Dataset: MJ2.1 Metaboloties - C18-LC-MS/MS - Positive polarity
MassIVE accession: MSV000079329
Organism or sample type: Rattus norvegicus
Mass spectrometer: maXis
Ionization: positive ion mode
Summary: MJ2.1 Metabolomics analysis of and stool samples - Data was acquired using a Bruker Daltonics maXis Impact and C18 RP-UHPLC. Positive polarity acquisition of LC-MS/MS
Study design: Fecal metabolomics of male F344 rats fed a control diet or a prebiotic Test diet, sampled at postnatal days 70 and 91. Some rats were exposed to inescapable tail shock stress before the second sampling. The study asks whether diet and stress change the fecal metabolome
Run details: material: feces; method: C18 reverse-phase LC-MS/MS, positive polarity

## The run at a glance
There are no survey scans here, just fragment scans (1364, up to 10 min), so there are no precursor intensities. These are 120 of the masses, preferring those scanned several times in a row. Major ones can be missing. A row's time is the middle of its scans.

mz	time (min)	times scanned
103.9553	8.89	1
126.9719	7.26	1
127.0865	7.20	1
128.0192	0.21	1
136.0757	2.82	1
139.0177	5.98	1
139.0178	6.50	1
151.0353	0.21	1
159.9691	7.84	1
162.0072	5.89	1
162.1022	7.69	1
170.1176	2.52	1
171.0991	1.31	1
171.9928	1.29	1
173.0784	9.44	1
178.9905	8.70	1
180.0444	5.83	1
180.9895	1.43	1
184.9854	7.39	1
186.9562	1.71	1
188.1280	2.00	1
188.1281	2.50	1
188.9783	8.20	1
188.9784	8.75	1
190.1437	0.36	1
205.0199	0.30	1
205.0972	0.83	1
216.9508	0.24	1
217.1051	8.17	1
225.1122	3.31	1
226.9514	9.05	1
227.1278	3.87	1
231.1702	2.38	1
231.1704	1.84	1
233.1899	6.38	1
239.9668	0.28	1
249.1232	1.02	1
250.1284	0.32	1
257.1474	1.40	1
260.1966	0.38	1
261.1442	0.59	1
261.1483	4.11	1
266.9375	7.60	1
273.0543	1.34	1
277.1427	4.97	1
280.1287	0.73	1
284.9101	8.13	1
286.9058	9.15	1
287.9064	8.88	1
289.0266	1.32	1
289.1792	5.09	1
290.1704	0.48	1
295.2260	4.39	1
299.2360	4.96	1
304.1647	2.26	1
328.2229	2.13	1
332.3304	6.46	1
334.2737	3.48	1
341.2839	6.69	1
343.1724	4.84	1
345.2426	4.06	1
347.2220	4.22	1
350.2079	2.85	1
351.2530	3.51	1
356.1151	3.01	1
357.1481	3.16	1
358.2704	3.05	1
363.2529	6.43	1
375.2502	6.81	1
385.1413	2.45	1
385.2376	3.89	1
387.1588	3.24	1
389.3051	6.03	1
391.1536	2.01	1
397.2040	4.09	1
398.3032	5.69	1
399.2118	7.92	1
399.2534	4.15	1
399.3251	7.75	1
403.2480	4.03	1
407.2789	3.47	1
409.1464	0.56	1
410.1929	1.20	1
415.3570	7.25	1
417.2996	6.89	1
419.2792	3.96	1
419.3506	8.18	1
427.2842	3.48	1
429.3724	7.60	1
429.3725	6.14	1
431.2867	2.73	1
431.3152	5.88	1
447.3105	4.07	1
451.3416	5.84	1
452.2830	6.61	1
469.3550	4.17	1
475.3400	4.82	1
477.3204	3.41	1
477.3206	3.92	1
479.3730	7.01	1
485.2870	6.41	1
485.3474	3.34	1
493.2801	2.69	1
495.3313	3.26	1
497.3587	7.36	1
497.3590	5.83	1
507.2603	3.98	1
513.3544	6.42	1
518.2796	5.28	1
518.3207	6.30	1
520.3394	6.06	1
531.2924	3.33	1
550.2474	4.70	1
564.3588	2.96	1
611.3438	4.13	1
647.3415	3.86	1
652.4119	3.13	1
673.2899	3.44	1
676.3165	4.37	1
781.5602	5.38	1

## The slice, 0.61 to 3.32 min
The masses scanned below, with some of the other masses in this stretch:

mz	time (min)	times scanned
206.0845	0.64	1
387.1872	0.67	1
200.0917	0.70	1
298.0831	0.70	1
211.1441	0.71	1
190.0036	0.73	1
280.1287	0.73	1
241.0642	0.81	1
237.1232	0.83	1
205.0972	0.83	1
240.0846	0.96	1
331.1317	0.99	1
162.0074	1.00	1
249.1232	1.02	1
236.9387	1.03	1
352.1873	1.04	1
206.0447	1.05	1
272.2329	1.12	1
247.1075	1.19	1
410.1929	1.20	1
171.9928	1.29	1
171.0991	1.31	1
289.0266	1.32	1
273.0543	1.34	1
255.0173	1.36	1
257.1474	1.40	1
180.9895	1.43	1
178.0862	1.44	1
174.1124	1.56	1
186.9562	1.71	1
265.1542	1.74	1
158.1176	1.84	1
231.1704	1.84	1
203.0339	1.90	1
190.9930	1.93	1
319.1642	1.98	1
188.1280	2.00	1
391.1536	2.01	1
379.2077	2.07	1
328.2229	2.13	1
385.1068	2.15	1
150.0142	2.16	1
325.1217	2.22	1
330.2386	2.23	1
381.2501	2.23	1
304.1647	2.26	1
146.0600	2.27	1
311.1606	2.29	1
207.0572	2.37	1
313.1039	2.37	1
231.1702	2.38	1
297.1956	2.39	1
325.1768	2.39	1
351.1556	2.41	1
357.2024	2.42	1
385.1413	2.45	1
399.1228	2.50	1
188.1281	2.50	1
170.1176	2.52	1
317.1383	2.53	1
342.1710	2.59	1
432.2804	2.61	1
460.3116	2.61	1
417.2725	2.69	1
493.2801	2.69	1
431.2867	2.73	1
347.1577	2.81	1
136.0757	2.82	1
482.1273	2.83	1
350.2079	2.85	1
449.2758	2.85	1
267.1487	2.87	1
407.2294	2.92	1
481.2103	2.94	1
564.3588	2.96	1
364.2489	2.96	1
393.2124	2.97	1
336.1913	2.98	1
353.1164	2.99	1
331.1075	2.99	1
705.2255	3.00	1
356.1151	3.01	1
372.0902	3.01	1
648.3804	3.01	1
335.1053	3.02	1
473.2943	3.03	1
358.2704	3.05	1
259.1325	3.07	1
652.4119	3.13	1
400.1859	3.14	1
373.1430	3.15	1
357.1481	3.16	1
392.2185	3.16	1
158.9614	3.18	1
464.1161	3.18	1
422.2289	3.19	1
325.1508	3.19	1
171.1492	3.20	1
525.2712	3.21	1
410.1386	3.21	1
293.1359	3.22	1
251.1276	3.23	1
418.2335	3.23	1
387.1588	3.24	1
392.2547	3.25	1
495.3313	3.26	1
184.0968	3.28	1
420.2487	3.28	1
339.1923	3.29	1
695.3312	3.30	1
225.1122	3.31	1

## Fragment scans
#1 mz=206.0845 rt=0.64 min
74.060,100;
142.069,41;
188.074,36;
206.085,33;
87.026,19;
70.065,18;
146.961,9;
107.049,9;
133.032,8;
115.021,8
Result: C8H16NO3S+; most likely C8H15NO3S as [M+H]+. No structure assigned. (p = 0.93). Class: Carboxylic acids and derivatives.
Peak formulas, by exact mass: m/z 206.085 precursor; m/z 188.074 C8H14NO2S+ loss of H2O; m/z 142.069 C7H12NS+ loss of CH2O2 + H2O; m/z 133.032 C5H9O2S+ loss of C3H7NO; m/z 115.021 C5H7OS+ loss of C3H9NO2; m/z 107.049 C7H7O+; m/z 87.026 C4H7S+ loss of C4H9NO3; m/z 74.060 C3H8NO+ loss of C5H8O2S; m/z 70.065 C4H8N+ loss of C4H8O3S
Structure candidates for C8H15NO3S [M+H]+, most likely first: 0.12 CC(O)C1NC(C(=O)O)C(C)(C)S1 (in silico); 0.04 CC1(CO)NC(C(=O)O)C(C)(C)S1 (in silico); 0.84 not listed

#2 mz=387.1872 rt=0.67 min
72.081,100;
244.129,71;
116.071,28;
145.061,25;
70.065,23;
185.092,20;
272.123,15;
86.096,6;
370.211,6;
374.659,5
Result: C16H27N4O7+; most likely C16H26N4O7 as [M+H]+. No structure assigned. (p = 0.90).
Peak formulas, by exact mass: m/z 272.123 C11H18N3O5+ loss of C5H9NO2; m/z 244.129 C10H18N3O4+ loss of C6H9NO3; m/z 185.092 C8H13N2O3+; m/z 145.061 C5H9N2O3+; m/z 116.071 C5H10NO2+; m/z 86.096 C5H12N+; m/z 72.081 C4H10N+; m/z 70.065 C4H8N+
Structure candidates for C16H26N4O7 [M+H]+, most likely first: 0.14 CC(C)C(NC(=O)C(CC(=O)O)NC(=O)CN)C(=O)N1CCCC1C(=O)O (in silico); 0.86 not listed

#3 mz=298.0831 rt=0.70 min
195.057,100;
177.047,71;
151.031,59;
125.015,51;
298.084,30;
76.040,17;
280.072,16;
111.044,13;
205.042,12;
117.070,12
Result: Tentative composition C14H17ClNO4+. (p = 0.75).
Peak formulas, by exact mass: m/z 298.084 precursor; m/z 280.072 C14H15ClNO3+ loss of H2O; m/z 205.042 C12H10ClO+ loss of C2H7NO3; m/z 195.057 C11H12ClO+ loss of C3H5NO3; m/z 177.047 C11H10Cl+ loss of C3H7NO4; m/z 151.031 C9H8Cl+ loss of C5H9NO4; m/z 125.015 C7H6Cl+ loss of C7H11NO4; m/z 117.070 C9H9+ loss of C5H8ClNO4; m/z 111.044 C6H7O2+ loss of C8H10ClNO2; m/z 76.040 C2H6NO2+
Structure candidates for C14H16ClNO4 [M+H]+, most likely first: 0.10 COC(=O)NC1(c2ccccc2Cl)CCCC(O)C1=O; 0.90 not listed

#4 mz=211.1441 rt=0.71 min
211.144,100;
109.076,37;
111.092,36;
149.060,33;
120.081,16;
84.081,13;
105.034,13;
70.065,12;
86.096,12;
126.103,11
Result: Composition C11H19N2O2+; not identified further. (p = 0.95).
Peak formulas, by exact mass: m/z 211.144 precursor; m/z 120.081 C8H10N+ loss of C3H9NO2; m/z 111.092 C6H11N2+ loss of C5H8O2; m/z 109.076 C6H9N2+ loss of C5H10O2; m/z 105.034 C7H5O+; m/z 86.096 C5H12N+ loss of C6H7NO2; m/z 84.081 C5H10N+ loss of C6H9NO2; m/z 70.065 C4H8N+ loss of C7H11NO2

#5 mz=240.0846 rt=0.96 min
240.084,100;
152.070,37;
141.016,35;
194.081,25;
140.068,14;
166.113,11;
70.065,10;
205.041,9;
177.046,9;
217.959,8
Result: [M+Na]+ of C9H15NO5; best candidate, uncertain: 2-(3-carboxypropanoylamino)-3-methylbutanoic acid, CC(C)C(NC(=O)CCC(=O)O)C(=O)O. (p = 0.57). Class: Carboxylic acids and derivatives. Another ion of the same compound would help confirm this.
Peak formulas, by exact mass: m/z 240.084 precursor; m/z 152.070 C8H10NO2+; m/z 141.016 C4H6NaO4+ loss of C5H9NO; m/z 140.068 C5H11NNaO2+ loss of C4H4O3; m/z 70.065 C4H8N+ loss of C5H7NaO5

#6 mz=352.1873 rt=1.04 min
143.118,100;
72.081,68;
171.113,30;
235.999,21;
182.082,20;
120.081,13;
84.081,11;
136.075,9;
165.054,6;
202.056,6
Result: C17H26N3O5+; most likely C17H25N3O5 as [M+H]+. No structure assigned. (p = 0.96). Class: Polypeptides.
Peak formulas, by exact mass: m/z 182.082 C9H12NO3+ loss of C8H14N2O2; m/z 171.113 C8H15N2O2+ loss of C9H11NO3; m/z 165.054 C9H9O3+ loss of C8H17N3O2; m/z 143.118 C7H15N2O+; m/z 136.075 C8H10NO+; m/z 120.081 C8H10N+; m/z 84.081 C5H10N+; m/z 72.081 C4H10N+
Structure candidates for C17H25N3O5 [M+H]+, most likely first: 0.51 Ala-Val-Tyr, CC(N)C(=O)NC(C(=O)NC(Cc1ccc(O)cc1)C(=O)O)C(C)C; 0.10 Val-Ala-Tyr, CC(NC(=O)C(N)C(C)C)C(=O)NC(Cc1ccc(O)cc1)C(=O)O; 0.08 Gly-Leu-Tyr, CC(C)CC(NC(=O)CN)C(=O)NC(Cc1ccc(O)cc1)C(=O)O; 0.31 not listed

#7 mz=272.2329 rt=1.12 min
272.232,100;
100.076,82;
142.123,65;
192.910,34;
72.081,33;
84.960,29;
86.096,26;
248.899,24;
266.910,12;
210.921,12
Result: Composition C14H30N3O2+; not identified further. (p = 0.93).
Peak formulas, by exact mass: m/z 272.232 precursor; m/z 142.123 C8H16NO+ loss of C6H14N2O; m/z 100.076 C5H10NO+ loss of C9H20N2O; m/z 86.096 C5H12N+ loss of C9H18N2O2; m/z 72.081 C4H10N+

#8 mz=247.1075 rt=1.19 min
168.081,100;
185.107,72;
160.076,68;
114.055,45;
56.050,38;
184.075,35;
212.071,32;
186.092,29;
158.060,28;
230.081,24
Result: Ion C13H15N2O3+; neutral C13H14N2O3, RDBE 8; structure open.
Peak formulas, by exact mass: m/z 230.081 C13H12NO3+ loss of NH3; m/z 212.071 C13H10NO2+ loss of H2O + NH3; m/z 186.092 C12H12NO+ loss of CH3NO2; m/z 185.107 C12H13N2+ loss of CH2O3; m/z 184.075 C12H10NO+ loss of CH5NO2; m/z 168.081 C12H10N+ loss of CH5NO3; m/z 160.076 C10H10NO+ loss of C3H5NO2; m/z 158.060 C10H8NO+ loss of C3H7NO2; m/z 114.055 C5H8NO2+ loss of C8H7NO; m/z 56.050 C3H6N+ loss of C10H9NO3

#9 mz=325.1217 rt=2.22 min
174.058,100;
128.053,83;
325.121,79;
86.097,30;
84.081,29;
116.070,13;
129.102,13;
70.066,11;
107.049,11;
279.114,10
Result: Tentative composition C15H21N2O4S+. (p = 0.74).
Peak formulas, by exact mass: m/z 325.121 precursor; m/z 174.058 C7H12NO2S+ loss of C8H9NO2; m/z 129.102 C6H13N2O+ loss of C9H8O3S; m/z 128.053 C6H10NS+ loss of C9H11NO4; m/z 116.070 C5H10NO2+; m/z 107.049 C7H7O+; m/z 86.097 C5H12N+; m/z 84.081 C5H10N+; m/z 70.066 C4H8N+

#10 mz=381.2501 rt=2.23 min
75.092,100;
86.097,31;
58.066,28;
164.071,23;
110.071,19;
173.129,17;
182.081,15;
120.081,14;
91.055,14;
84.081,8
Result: Low-mass fragments fit 173.129 C8H17N2O2+, 120.081 C8H10N+, 110.071 C5H8N3+, 91.055 C7H7+, 86.097 C5H12N+, 84.081 C5H10N+, 75.092 C3H11N2+, 58.066 C3H8N+. Formula candidates: C19H33N4O4+, score 0.22.

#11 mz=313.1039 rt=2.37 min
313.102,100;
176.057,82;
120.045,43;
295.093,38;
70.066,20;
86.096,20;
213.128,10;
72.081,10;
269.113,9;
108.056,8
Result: [M+H]+ of C14H12N6O3. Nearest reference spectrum Pteroic acid, Nc1nc(=O)c2nc(CNc3ccc(C(=O)O)cc3)cnc2[nH]1; the fit is partial, so an isomer is as likely.
Peak formulas, by exact mass: m/z 313.102 precursor; m/z 295.093 C14H11N6O2+ loss of H2O; m/z 269.113 C13H13N6O+ loss of CO2; m/z 176.057 C7H6N5O+ loss of C7H7NO2; m/z 120.045 C7H6NO+ loss of C7H7N5O2; m/z 108.056 C5H6N3+

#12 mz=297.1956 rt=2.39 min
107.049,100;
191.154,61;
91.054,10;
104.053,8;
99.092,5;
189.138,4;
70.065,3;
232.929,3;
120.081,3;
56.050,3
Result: C19H25N2O+; most likely C19H24N2O as [M+H]+. No structure assigned. (p = 0.85).
Peak formulas, by exact mass: m/z 191.154 C12H19N2+ loss of C7H6O; m/z 107.049 C7H7O+ loss of C12H18N2; m/z 99.092 C5H11N2+ loss of C14H14O; m/z 91.054 C7H7+

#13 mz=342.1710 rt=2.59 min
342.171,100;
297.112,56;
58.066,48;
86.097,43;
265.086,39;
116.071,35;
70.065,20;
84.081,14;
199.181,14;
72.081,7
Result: Composition C20H24NO4+; not identified further. (p = 1.00). Class: Aporphines.
Peak formulas, by exact mass: m/z 342.171 precursor; m/z 297.112 C18H17O4+ loss of C2H7N; m/z 265.086 C17H13O3+; m/z 116.071 C5H10NO2+; m/z 86.097 C5H12N+; m/z 84.081 C5H10N+; m/z 72.081 C4H10N+; m/z 70.065 C4H8N+; m/z 58.066 C3H8N+

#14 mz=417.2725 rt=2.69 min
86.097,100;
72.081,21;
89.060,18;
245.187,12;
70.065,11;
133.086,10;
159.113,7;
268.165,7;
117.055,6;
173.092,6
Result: C19H37N4O6+; most likely C19H36N4O6 as [M+H]+. No structure assigned. (p = 0.95). Class: Polypeptides.
Peak formulas, by exact mass: m/z 268.165 C13H22N3O3+ loss of C6H15NO3; m/z 245.187 C12H25N2O3+ loss of C7H12N2O3; m/z 173.092 C7H13N2O3+; m/z 159.113 C7H15N2O2+; m/z 133.086 C6H13O3+; m/z 117.055 C5H9O3+; m/z 89.060 C4H9O2+; m/z 86.097 C5H12N+; m/z 72.081 C4H10N+; m/z 70.065 C4H8N+
Structure candidates for C19H36N4O6 [M+H]+, most likely first: 0.07 CCC(C)C(NC(=O)C(CC(C)C)NC(=O)C(NC(=O)C(C)N)C(C)O)C(=O)O (in silico); 0.04 CCC(C)C(NC(=O)C(NC(=O)C(C)N)C(C)O)C(=O)NC(CC(C)C)C(=O)O (in silico); 0.03 CCC(C)C(NC(=O)C(NC(=O)C(NC(=O)C(C)N)C(C)O)C(C)CC)C(=O)O (in silico); 0.86 not listed

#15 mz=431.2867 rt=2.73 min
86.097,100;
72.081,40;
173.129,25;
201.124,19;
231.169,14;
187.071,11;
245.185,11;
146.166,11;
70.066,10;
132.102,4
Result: C20H39N4O6+; most likely C20H38N4O6 as [M+H]+. No structure assigned. (p = 0.95).
Peak formulas, by exact mass: m/z 245.185 C12H25N2O3+ loss of C8H14N2O3; m/z 231.169 C11H23N2O3+; m/z 201.124 C9H17N2O3+; m/z 187.071 C7H11N2O4+; m/z 173.129 C8H17N2O2+; m/z 146.166 C7H20N3+; m/z 86.097 C5H12N+; m/z 72.081 C4H10N+; m/z 70.066 C4H8N+

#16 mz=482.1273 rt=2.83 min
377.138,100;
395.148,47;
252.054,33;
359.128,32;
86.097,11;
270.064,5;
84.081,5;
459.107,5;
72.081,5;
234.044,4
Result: Formula candidates: C25H24NO7S+, score 0.56. If C25H24NO7S+: assigned ions: 395.148 C23H23O6+, 377.138 C23H21O5+, 359.128 C23H19O4+, 252.054 C8H14NO6S+, 234.044 C8H12NO5S+, 86.097 C5H12N+, 84.081 C5H10N+, 72.081 C4H10N+.

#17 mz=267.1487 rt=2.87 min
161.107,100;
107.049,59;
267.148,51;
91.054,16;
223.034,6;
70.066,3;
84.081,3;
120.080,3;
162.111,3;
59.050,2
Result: Precursor ion composition C17H19N2O+; no structure assigned.
Peak formulas, by exact mass: m/z 267.148 precursor; m/z 161.107 C10H13N2+ loss of C7H6O; m/z 107.049 C7H7O+ loss of C10H12N2; m/z 91.054 C7H7+ loss of C10H12N2O

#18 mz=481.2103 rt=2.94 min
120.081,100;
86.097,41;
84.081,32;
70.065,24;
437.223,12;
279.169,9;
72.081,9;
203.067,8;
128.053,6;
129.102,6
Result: Low-mass fragments fit 129.102 C6H13N2O+, 120.081 C8H10N+, 86.097 C5H12N+, 84.081 C5H10N+, 72.081 C4H10N+, 70.065 C4H8N+.

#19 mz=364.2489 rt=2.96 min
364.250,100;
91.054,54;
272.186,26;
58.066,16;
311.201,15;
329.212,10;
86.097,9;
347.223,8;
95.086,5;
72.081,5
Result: Tentative composition C21H34NO4+. (p = 0.87).
Peak formulas, by exact mass: m/z 364.250 precursor; m/z 347.223 C21H31O4+ loss of NH3; m/z 329.212 C21H29O3+ loss of H2O + NH3; m/z 311.201 C21H27O2+ loss of 2 H2O + NH3; m/z 272.186 C14H26NO4+ loss of C7H8; m/z 95.086 C7H11+; m/z 91.054 C7H7+; m/z 86.097 C5H12N+; m/z 72.081 C4H10N+; m/z 58.066 C3H8N+

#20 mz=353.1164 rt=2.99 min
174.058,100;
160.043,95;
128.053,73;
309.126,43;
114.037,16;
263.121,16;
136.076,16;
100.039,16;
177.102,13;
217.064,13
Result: [M+H]+ of C16H20N2O5S; best candidate, uncertain: Benzylpenicilloic acid, CC1(C)SC(C(NC(=O)Cc2ccccc2)C(=O)O)NC1C(=O)O. (p = 0.70). Class: Carboxylic acids and derivatives.
Peak formulas, by exact mass: m/z 309.126 C15H21N2O3S+ loss of CO2; m/z 263.121 C14H19N2OS+ loss of C2H2O4; m/z 217.064 C8H13N2O3S+ loss of C8H8O2; m/z 177.102 C10H13N2O+ loss of C6H8O4S; m/z 174.058 C7H12NO2S+ loss of C9H9NO3; m/z 160.043 C6H10NO2S+ loss of C10H11NO3; m/z 136.076 C8H10NO+; m/z 128.053 C6H10NS+; m/z 114.037 C5H8NS+; m/z 100.039 C4H6NO2+
Structure candidates for C16H20N2O5S [M+H]+, most likely first: 0.70 Benzylpenicilloic acid, CC1(C)SC(C(NC(=O)Cc2ccccc2)C(=O)O)NC1C(=O)O; 0.07 CC1(C)C(C(=O)O)N2C(=O)C(NC(=O)Cc3ccccc3)C2[SH]1O; 0.23 not listed

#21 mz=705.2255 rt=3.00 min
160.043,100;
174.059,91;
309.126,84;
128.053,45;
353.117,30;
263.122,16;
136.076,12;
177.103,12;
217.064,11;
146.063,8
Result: Comes out with scan 20, and the two masses fit one molecule, C16H20N2O5S, as [M+H]+ there and [2M+H]+ here. The ion is then C32H41N4O10S2+.
Peak formulas, by exact mass: m/z 263.122 C14H19N2OS+; m/z 177.103 C10H13N2O+; m/z 174.059 C7H12NO2S+; m/z 160.043 C6H10NO2S+; m/z 146.063 C6H12NOS+; m/z 136.076 C8H10NO+; m/z 128.053 C6H10NS+

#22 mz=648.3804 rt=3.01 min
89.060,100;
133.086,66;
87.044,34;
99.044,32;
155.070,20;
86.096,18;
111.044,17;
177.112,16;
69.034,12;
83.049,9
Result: C28H58NO15+; most likely C28H54O15 as [M+NH4]+. No structure assigned. (p = 0.95).
Peak formulas, by exact mass: m/z 177.112 C8H17O4+; m/z 155.070 C8H11O3+; m/z 133.086 C6H13O3+; m/z 111.044 C6H7O2+; m/z 99.044 C5H7O2+; m/z 89.060 C4H9O2+; m/z 87.044 C4H7O2+; m/z 83.049 C5H7O+; m/z 69.034 C4H5O+
Structure candidates for C28H54O15 [M+NH4]+, most likely first: 0.14 OCCOCCOCCOCCOCCOCCOC1COC2C(OCCOCCOCCOCCOCCO)COC12 (in silico); 0.86 not listed

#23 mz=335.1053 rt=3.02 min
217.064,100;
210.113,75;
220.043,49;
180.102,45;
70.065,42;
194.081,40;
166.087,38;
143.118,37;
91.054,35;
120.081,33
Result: Likely Penicillin G, CC1(C)SC2C(NC(=O)Cc3ccccc3)C(=O)N2C1C(=O)O or a close isomer (C16H18N2O4S, [M+H]+). (p = 0.80).
Peak formulas, by exact mass: m/z 220.043 C11H10NO2S+ loss of C5H9NO2; m/z 217.064 C8H13N2O3S+ loss of C8H6O; m/z 210.113 C11H16NO3+ loss of C5H3NOS; m/z 194.081 C10H12NO3+ loss of C6H7NOS; m/z 180.102 C10H14NO2+ loss of C6H5NO2S; m/z 166.087 C9H12NO2+ loss of C7H7NO2S; m/z 120.081 C8H10N+; m/z 91.054 C7H7+; m/z 70.065 C4H8N+

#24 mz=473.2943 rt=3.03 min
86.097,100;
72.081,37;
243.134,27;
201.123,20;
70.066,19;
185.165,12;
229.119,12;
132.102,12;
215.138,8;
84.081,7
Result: C22H41N4O7+; most likely C22H40N4O7 as [M+H]+. No structure assigned. (p = 0.96).
Peak formulas, by exact mass: m/z 243.134 C11H19N2O4+; m/z 229.119 C10H17N2O4+; m/z 215.138 C10H19N2O3+; m/z 201.123 C9H17N2O3+; m/z 185.165 C10H21N2O+; m/z 132.102 C6H14NO2+; m/z 86.097 C5H12N+; m/z 84.081 C5H10N+; m/z 72.081 C4H10N+; m/z 70.066 C4H8N+

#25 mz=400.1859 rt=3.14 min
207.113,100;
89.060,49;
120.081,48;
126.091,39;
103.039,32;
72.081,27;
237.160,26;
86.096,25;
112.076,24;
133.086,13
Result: Tentative composition C21H26N3O5+. (p = 0.58).
Peak formulas, by exact mass: m/z 237.160 C13H21N2O2+ loss of C8H5NO3; m/z 207.113 C11H15N2O2+ loss of C10H11NO3; m/z 126.091 C7H12NO+; m/z 120.081 C8H10N+; m/z 112.076 C6H10NO+; m/z 103.039 C4H7O3+; m/z 86.096 C5H12N+; m/z 72.081 C4H10N+
Structure candidates for C21H25N3O5 [M+H]+, most likely first: 0.39 Ser-Phe-Phe, NC(CO)C(=O)NC(Cc1ccccc1)C(=O)NC(Cc1ccccc1)C(=O)O; 0.06 Ala-Tyr-Phe, CC(N)C(=O)NC(Cc1ccc(O)cc1)C(=O)NC(Cc1ccccc1)C(=O)O; 0.55 not listed

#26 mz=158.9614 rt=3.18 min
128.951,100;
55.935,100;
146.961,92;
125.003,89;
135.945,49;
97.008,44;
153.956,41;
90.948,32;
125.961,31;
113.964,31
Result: Reads as salt cluster ion. (p = 0.80)

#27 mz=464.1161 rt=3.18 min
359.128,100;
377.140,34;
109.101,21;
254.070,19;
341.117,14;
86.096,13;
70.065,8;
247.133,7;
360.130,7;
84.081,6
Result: Low-mass fragments fit 109.101 C8H13+, 86.096 C5H12N+, 84.081 C5H10N+, 70.065 C4H8N+. Formula candidates: C25H22NO6S+, score 0.49.

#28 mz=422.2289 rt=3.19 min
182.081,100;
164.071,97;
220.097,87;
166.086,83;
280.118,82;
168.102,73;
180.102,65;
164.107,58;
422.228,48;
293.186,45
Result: Tentative composition C21H32N3O6+. (p = 0.79).
Peak formulas, by exact mass: m/z 422.228 precursor; m/z 293.186 C16H25N2O3+ loss of C5H7NO3; m/z 280.118 C14H18NO5+ loss of C7H14N2O; m/z 220.097 C12H14NO3+; m/z 182.081 C9H12NO3+; m/z 180.102 C10H14NO2+; m/z 168.102 C9H14NO2+; m/z 166.086 C9H12NO2+; m/z 164.107 C10H14NO+; m/z 164.071 C9H10NO2+

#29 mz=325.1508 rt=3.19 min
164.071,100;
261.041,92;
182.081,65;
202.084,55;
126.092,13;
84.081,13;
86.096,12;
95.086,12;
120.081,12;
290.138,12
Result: Tentative composition C17H22N2NaO3+. Another ion of the same compound would help confirm this. (p = 0.75).
Peak formulas, by exact mass: m/z 202.084 C10H13NNaO2+ loss of C7H9NO; m/z 182.081 C9H12NO3+ loss of C8H10NNa; m/z 164.071 C9H10NO2+ loss of C8H12NNaO; m/z 126.092 C7H12NO+ loss of C10H10NNaO2; m/z 120.081 C8H10N+; m/z 95.086 C7H11+; m/z 86.096 C5H12N+; m/z 84.081 C5H10N+

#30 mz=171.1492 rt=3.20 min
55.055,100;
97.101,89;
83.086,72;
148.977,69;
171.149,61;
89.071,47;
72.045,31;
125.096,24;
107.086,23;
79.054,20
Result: C9H19N2O+; most likely C9H18N2O as [M+H]+. No structure assigned. (p = 0.88).
Peak formulas, by exact mass: m/z 171.149 precursor; m/z 125.096 C8H13O+ loss of CH6N2; m/z 107.086 C8H11+; m/z 97.101 C7H13+ loss of C2H6N2O; m/z 89.071 C3H9N2O+ loss of C6H10; m/z 83.086 C6H11+ loss of C3H8N2O; m/z 79.054 C6H7+; m/z 72.045 C3H6NO+ loss of C6H13N; m/z 55.055 C4H7+ loss of C5H12N2O
Structure candidates for C9H18N2O [M+H]+, most likely first: 0.21 3-Cyclohexyl-1,1-dimethylurea, CN(C)C(=O)NC1CCCCC1; 0.79 not listed

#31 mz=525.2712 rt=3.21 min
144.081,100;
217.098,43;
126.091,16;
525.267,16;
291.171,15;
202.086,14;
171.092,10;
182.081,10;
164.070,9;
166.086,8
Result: Low-mass fragments fit 171.092 C11H11N2+, 144.081 C10H10N+, 126.091 C7H12NO+.

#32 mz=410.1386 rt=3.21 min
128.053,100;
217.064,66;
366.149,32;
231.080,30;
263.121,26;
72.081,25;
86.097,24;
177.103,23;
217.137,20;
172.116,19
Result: Precursor loses CO2 to 366.149. Low-mass fragments fit 86.097 C5H12N+, 72.081 C4H10N+.

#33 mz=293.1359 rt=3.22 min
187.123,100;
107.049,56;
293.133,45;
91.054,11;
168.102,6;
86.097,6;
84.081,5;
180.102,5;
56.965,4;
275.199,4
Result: Low-mass fragments fit 91.054 C7H7+, 86.097 C5H12N+, 84.081 C5H10N+.

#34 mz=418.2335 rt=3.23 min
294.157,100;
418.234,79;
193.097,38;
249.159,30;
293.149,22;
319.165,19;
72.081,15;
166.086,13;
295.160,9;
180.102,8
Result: Formula candidates: C22H32N3O5+, score 0.81. If right, neutral C22H31N3O5, [M+H]+. If C22H32N3O5+: assigned product ions: 319.165 C17H23N2O4+, 293.149 C15H21N2O4+, 249.159 C14H21N2O2+, 193.097 C10H13N2O2+, 180.102 C10H14NO2+, 166.086 C9H12NO2+, 72.081 C4H10N+.

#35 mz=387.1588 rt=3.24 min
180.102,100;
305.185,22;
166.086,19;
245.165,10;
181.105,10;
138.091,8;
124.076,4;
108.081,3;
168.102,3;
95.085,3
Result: Formula candidates: C17H27N2O6S+, score 0.29.

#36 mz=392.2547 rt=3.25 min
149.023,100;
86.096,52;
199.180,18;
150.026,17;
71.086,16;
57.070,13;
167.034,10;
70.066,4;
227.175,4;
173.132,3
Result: Tentatively Leu-Leu-Phe, CC(C)CC(N)C(=O)NC(CC(C)C)C(=O)NC(Cc1ccccc1)C(=O)O or a related isomer (C21H33N3O4, [M+H]+). (p = 0.52). Class: Polypeptides.
Peak formulas, by exact mass: m/z 199.180 C11H23N2O+ loss of C10H11NO3; m/z 167.034 C8H7O4+; m/z 149.023 C8H5O3+; m/z 86.096 C5H12N+; m/z 71.086 C5H11+; m/z 70.066 C4H8N+; m/z 57.070 C4H9+
Structure candidates for C21H33N3O4 [M+H]+, most likely first: 0.23 Leu-Leu-Phe, CC(C)CC(N)C(=O)NC(CC(C)C)C(=O)NC(Cc1ccccc1)C(=O)O; 0.10 Leu-Ile-Phe, CCC(C)C(NC(=O)C(N)CC(C)C)C(=O)NC(Cc1ccccc1)C(=O)O; 0.06 Ile-Leu-Phe, CCC(C)C(N)C(=O)NC(CC(C)C)C(=O)NC(Cc1ccccc1)C(=O)O; 0.06 Ile-Ile-Phe, CCC(C)C(N)C(=O)NC(C(=O)NC(Cc1ccccc1)C(=O)O)C(C)CC; 0.55 not listed

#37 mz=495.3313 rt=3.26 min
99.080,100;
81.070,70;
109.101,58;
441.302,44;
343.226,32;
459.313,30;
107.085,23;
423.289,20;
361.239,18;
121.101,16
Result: Composition C28H47O7+; not identified further. (p = 0.98). Class: Steroids and steroid derivatives.
Peak formulas, by exact mass: m/z 423.289 C28H39O3+; m/z 361.239 C22H33O4+ loss of C6H14O3; m/z 121.101 C9H13+; m/z 109.101 C8H13+; m/z 107.085 C8H11+; m/z 99.080 C6H11O+; m/z 81.070 C6H9+

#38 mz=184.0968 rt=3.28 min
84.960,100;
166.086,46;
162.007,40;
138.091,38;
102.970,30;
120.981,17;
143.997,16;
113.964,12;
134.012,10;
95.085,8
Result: Tentative composition C9H14NO3+. Much of the strong signal is not assigned to this ion.

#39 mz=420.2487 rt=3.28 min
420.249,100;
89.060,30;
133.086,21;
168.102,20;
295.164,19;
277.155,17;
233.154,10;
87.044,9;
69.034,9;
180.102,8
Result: Tentative composition C22H34N3O5+. This scan alone may not settle the call. (p = 0.72).
Peak formulas, by exact mass: m/z 420.249 precursor; m/z 295.164 C15H23N2O4+ loss of C7H11NO; m/z 277.155 C15H21N2O3+ loss of C7H13NO2; m/z 233.154 C15H21O2+ loss of C7H13N3O3; m/z 180.102 C10H14NO2+; m/z 168.102 C9H14NO2+; m/z 87.044 C4H7O2+; m/z 69.034 C4H5O+

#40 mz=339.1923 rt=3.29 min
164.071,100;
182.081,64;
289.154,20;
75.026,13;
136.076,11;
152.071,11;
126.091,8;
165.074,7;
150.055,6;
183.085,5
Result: Tentative composition C20H28NaO3+. Another ion of the same compound would help confirm this. Much of the strong signal is not assigned to this ion.

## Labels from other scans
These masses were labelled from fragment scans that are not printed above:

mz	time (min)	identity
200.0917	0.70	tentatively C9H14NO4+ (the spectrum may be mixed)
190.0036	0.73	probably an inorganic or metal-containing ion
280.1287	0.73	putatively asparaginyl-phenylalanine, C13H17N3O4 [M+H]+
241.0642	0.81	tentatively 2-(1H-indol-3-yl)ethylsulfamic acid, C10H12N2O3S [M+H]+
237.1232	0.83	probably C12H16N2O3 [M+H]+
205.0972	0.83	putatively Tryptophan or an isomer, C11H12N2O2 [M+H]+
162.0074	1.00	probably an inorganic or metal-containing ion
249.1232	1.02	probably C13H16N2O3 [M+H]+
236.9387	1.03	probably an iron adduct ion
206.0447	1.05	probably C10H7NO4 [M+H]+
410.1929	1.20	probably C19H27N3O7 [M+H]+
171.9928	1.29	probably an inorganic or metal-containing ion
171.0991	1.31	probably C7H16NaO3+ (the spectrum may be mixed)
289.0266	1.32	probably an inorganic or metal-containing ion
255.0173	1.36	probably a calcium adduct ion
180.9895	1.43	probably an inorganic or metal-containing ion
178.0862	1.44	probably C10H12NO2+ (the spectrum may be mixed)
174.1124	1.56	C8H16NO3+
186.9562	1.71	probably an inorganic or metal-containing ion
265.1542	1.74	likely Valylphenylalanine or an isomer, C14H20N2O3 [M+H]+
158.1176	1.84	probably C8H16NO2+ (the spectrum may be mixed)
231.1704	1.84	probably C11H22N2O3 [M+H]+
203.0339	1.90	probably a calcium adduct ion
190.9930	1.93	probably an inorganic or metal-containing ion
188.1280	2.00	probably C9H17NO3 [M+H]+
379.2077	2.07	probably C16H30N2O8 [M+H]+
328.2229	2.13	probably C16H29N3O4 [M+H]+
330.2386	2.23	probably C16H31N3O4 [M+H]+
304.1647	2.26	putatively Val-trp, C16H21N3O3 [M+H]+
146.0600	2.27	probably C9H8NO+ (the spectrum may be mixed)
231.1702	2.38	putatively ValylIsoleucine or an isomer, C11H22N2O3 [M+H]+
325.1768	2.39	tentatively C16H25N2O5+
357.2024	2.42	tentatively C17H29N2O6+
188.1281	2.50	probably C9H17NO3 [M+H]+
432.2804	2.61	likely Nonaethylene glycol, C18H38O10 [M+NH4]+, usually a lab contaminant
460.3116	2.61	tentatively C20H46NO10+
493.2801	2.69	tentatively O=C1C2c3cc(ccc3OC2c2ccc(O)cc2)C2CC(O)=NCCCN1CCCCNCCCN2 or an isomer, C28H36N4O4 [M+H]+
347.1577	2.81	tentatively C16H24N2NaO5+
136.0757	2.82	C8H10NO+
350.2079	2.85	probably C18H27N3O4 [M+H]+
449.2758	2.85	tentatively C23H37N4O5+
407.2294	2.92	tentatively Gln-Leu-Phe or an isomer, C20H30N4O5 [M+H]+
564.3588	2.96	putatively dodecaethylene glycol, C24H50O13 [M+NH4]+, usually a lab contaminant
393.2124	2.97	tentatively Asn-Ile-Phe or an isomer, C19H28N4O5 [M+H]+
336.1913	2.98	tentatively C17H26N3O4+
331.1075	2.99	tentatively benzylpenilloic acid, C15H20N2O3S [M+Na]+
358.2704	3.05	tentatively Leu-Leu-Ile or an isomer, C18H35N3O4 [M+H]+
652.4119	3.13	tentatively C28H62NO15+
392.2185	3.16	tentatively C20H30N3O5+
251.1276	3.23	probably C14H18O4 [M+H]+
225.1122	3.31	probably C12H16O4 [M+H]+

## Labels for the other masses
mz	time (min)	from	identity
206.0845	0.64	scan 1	probably C8H15NO3S [M+H]+
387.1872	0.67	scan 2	probably C16H26N4O7 [M+H]+
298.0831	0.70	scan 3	tentatively C14H17ClNO4+
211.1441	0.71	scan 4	C11H19N2O2+
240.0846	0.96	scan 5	tentatively 2-(3-carboxypropanoylamino)-3-methylbutanoic acid, C9H15NO5 [M+Na]+
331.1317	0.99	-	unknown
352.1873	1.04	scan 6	probably C17H25N3O5 [M+H]+
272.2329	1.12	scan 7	C14H30N3O2+
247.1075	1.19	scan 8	C13H15N2O3+
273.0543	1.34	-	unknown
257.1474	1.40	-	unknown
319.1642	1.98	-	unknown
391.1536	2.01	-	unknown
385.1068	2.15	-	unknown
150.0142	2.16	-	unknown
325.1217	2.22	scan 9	tentatively C15H21N2O4S+
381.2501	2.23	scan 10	unknown
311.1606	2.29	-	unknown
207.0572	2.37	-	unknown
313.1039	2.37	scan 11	tentatively Pteroic acid or an isomer, C14H12N6O3 [M+H]+
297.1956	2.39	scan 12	probably C19H24N2O [M+H]+
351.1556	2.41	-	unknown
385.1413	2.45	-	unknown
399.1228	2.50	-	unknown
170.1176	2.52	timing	probably [M+H-H2O]+ of the molecule that gives 188.1281 (C9H17NO3)
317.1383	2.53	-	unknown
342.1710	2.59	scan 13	C20H24NO4+
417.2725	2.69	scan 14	probably C19H36N4O6 [M+H]+
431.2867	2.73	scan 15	probably C20H38N4O6 [M+H]+
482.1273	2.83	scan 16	unknown
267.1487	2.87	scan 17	C17H19N2O+
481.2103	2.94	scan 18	unknown
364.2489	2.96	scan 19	tentatively C21H34NO4+
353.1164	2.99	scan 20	tentatively Benzylpenicilloic acid, C16H20N2O5S [M+H]+
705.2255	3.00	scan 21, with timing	probably [2M+H]+ of the molecule that gives 353.1164 (tentatively Benzylpenicilloic acid)
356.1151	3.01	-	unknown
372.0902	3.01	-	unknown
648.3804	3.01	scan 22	probably C28H54O15 [M+NH4]+
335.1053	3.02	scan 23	likely Penicillin G or an isomer, C16H18N2O4S [M+H]+
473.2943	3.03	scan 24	probably C22H40N4O7 [M+H]+
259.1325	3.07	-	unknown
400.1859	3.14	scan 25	tentatively C21H26N3O5+
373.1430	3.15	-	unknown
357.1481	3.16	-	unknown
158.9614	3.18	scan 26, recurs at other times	probably a salt cluster ion (perhaps background, or a peak's tail)
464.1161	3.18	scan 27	unknown
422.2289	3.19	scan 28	tentatively C21H32N3O6+
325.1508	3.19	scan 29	tentatively C17H22N2NaO3+
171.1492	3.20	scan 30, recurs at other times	probably C9H18N2O [M+H]+ (perhaps background, or a peak's tail)
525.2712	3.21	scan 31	unknown
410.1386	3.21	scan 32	unknown
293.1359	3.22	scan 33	unknown
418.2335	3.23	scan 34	unknown
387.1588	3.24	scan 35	unknown
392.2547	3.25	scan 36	tentatively Leu-Leu-Phe or an isomer, C21H33N3O4 [M+H]+
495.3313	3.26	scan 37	C28H47O7+
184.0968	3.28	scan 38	tentatively C9H14NO3+ (the spectrum may be mixed)
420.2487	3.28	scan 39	tentatively C22H34N3O5+
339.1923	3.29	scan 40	tentatively C20H28NaO3+ (the spectrum may be mixed)
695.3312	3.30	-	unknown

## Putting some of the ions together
- At 2.50 min, 2 masses probably come from one molecule, C9H17NO3: 188.1281 [M+H]+ and 170.1176 [M+H-H2O]+.
- At 2.99 min, 2 masses probably come from one molecule, tentatively Benzylpenicilloic acid (C16H20N2O5S): 353.1164 [M+H]+ and 705.2255 [2M+H]+.